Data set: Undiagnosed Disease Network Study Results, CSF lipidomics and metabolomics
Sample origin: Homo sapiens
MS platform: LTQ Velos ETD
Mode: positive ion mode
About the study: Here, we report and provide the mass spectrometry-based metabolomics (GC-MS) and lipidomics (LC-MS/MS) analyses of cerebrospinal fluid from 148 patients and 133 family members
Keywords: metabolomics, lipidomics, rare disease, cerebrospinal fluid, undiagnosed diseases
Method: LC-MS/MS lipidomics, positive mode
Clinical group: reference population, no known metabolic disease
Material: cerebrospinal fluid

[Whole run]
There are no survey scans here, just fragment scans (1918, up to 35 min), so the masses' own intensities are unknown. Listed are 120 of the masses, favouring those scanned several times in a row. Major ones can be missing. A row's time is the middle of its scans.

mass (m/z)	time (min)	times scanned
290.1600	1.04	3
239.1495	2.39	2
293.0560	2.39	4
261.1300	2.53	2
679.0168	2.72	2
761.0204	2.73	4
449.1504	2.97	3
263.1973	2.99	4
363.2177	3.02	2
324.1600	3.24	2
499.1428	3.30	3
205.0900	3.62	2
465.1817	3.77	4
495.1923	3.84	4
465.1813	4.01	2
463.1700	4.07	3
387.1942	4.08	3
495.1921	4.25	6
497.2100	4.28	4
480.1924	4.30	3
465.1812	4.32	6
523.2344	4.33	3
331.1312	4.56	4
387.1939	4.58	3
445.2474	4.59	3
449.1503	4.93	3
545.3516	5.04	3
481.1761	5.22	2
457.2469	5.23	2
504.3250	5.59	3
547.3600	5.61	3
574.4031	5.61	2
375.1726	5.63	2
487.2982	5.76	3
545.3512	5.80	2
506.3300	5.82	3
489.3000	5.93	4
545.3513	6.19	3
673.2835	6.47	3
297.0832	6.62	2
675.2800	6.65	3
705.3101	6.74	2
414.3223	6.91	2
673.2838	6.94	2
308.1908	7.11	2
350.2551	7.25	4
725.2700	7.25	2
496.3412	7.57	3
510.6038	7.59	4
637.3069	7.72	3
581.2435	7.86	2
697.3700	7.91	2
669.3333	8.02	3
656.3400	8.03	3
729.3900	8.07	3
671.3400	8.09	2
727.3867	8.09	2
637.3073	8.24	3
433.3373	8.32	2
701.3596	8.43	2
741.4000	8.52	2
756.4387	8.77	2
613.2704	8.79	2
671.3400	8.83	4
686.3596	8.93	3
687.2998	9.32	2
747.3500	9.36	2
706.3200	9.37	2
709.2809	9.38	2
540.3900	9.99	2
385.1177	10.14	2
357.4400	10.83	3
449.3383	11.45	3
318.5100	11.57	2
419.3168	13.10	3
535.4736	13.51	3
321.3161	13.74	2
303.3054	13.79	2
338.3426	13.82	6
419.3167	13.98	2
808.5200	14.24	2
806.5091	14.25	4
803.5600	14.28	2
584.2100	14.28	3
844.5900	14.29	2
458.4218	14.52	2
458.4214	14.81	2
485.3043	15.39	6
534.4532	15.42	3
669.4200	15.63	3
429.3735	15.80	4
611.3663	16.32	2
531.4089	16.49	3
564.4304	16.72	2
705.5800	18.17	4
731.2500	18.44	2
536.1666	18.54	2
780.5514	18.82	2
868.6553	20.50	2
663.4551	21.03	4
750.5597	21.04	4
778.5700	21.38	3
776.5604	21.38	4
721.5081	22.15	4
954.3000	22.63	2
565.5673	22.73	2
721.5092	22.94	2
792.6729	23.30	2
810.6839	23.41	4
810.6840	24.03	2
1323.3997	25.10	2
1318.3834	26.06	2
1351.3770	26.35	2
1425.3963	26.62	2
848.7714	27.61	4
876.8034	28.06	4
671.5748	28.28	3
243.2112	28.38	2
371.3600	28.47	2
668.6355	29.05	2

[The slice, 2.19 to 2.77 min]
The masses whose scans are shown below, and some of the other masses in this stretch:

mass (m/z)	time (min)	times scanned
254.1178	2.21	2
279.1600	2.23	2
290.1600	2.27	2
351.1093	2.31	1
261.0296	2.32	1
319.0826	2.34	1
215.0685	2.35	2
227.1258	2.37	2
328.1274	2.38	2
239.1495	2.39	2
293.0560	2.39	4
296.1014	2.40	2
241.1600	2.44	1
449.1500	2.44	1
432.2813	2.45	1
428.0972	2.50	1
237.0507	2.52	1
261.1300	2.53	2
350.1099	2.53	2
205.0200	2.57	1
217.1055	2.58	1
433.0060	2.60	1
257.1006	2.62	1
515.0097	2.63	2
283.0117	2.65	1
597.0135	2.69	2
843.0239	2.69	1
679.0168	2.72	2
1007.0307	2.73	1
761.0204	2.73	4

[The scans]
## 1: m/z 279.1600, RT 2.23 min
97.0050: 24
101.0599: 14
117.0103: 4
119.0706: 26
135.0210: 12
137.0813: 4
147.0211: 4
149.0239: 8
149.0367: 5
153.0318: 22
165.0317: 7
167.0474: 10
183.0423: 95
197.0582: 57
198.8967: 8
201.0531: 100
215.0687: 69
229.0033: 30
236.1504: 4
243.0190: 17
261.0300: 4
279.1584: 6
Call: The ion is C16H23O4+. This scan alone may not settle the call. Some main peaks are unassigned, so the spectrum may be mixed.

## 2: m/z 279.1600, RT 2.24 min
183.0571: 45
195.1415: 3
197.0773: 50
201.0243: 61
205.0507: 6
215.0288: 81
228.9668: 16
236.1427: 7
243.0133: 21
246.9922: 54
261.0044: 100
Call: The ion is C16H23O4+. This scan alone may not settle the call. Some main peaks are unassigned, so the spectrum may be mixed.

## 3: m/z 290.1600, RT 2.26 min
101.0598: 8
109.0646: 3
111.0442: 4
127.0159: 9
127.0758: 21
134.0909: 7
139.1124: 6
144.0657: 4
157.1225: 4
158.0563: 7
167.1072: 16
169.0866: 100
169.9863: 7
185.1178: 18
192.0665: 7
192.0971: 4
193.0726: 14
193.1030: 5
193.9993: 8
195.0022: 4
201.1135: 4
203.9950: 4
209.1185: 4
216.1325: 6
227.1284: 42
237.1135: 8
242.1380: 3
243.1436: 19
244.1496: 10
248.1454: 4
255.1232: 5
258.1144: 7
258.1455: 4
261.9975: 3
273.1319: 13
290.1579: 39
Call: Ion C13H24NO6+, likely [M+NH4]+ of C13H20O6; structure open.
Peak formulas, by exact mass:
  290.1579 C13H24NO6+ precursor
  255.1232 C13H19O5+
  237.1135 C13H17O4+
  227.1284 C12H19O4+
  201.1135 C10H17O4+
  192.0665 C10H10NO3+
  185.1178 C10H17O3+
  169.0866 C9H13O3+
  167.1072 C10H15O2+
  139.1124 C9H15O+
  127.0758 C7H11O2+
  101.0598 C5H9O2+

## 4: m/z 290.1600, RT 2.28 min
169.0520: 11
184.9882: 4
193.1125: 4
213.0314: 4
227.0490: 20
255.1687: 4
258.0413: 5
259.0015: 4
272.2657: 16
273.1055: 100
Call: The ion is C13H24NO6+. This scan alone may not settle the call. Some main peaks are unassigned, so the spectrum may be mixed.

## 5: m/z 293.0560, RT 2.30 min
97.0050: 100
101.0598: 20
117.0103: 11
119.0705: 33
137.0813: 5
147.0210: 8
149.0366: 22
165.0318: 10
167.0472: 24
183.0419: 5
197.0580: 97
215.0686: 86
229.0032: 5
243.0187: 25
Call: Low-mass fragments fit 101.0598 C5H9O2+. Tentative formulas, best first: C7H19O8P2+, score 0.23; C12H15NaO5P+, score 0.11. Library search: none.

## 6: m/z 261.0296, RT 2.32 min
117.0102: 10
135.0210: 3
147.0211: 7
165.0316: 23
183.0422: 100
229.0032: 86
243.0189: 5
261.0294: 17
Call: Likely metal adduct ion.

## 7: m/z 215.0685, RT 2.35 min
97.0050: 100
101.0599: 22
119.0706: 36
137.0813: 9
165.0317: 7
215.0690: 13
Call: Tentative composition C6H16O6P+. Likely class: Organic phosphonic acids and derivatives.
Peak formulas, by exact mass:
  215.0690 C6H16O6P+ precursor
  165.0317 C5H10O4P+
  119.0706 C5H11O3+
  101.0599 C5H9O2+
  97.0050 CH6O3P+

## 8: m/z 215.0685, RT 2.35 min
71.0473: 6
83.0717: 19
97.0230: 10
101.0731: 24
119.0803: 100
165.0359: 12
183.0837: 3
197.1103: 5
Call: Tentative composition C11H12NaO3+. This scan alone may not settle the call. Some main peaks are unassigned, so the spectrum may be mixed.

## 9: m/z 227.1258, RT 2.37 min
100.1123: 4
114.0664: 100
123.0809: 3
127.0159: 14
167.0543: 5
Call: The ion at 114.0664 would be the monomer if this is a proton-bound dimer. Low-mass fragments fit 114.0664 C4H8N3O+. Tentative formulas, best first: C8H15N6O2+, score 0.13. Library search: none.

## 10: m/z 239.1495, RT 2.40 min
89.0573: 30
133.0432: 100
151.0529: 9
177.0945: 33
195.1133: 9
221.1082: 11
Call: The ion is C10H23O6+. This scan alone may not settle the call. Some main peaks are unassigned, so the spectrum may be mixed.

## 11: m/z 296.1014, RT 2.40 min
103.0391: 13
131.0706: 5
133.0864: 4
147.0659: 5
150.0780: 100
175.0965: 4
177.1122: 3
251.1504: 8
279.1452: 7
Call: Low-mass fragments fit 150.0780 C6H8N5+, 131.0706 C6H11O3+, 103.0391 C4H7O3+. No formula scored well. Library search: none.

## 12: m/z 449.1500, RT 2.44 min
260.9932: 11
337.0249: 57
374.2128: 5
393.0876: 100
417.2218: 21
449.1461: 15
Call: Neutral losses: C4H8 to 393.0876. Tentative formulas, best first: C20H25N4O6S+, score 0.24. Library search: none.

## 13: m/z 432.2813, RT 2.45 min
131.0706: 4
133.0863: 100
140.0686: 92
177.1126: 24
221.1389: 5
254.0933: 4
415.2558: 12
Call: Likely Nonaethylene glycol, OCCOCCOCCOCCOCCOCCOCCOCCOCCO (C18H38O10, [M+NH4]+).
Peak formulas, by exact mass:
  415.2558 C18H39O10+
  221.1389 C10H21O5+ from *CCOCCOCCOCCOCCO
  177.1126 C8H17O4+ from *CCOCCOCCOCCO
  133.0863 C6H13O3+ from *CCOCCOCCO
Candidates for C18H38O10 [M+NH4]+, with the chance of each:
  Nonaethylene glycol, OCCOCCOCCOCCOCCOCCOCCOCCOCCO, p=0.87
  something else, p=0.13

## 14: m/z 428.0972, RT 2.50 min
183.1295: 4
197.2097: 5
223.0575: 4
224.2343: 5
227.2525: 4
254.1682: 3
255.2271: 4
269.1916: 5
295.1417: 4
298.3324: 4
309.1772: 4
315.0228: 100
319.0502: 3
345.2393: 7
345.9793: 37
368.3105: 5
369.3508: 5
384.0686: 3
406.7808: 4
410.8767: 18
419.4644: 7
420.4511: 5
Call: Tentative composition C21H23BrN3O2+. This scan alone may not settle the call.

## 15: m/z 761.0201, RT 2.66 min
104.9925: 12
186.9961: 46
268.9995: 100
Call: Likely salt cluster ion: C18H27O18Na10+.

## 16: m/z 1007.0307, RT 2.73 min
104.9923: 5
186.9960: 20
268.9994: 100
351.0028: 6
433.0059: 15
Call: Likely salt cluster ion: C24H36O24Na13+.

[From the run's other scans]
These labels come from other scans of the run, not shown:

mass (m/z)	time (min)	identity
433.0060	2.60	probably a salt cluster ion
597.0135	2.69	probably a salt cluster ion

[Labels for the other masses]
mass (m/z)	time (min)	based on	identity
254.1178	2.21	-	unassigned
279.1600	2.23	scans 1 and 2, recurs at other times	probably C16H23O4+ (the spectrum may be mixed) (perhaps background, or a peak's tail)
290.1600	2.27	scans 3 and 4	probably C13H20O6 [M+NH4]+
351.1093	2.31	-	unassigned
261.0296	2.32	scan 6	probably a metal adduct ion
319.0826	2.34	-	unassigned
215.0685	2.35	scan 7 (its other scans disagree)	tentatively C6H16O6P+
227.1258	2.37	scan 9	unassigned
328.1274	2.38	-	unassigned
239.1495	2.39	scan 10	probably C10H23O6+ (the spectrum may be mixed)
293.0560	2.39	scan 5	unassigned
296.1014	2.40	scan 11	unassigned
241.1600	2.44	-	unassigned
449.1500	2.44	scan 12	unassigned
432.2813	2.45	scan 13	likely Nonaethylene glycol, C18H38O10 [M+NH4]+, usually a lab contaminant
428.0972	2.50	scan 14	tentatively C21H23BrN3O2+
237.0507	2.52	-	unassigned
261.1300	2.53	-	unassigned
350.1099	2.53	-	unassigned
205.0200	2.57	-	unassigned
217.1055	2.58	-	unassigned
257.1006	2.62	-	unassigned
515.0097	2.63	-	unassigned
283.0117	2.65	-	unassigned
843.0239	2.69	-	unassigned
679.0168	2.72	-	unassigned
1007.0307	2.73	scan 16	probably a salt cluster ion
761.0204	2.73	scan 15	probably a salt cluster ion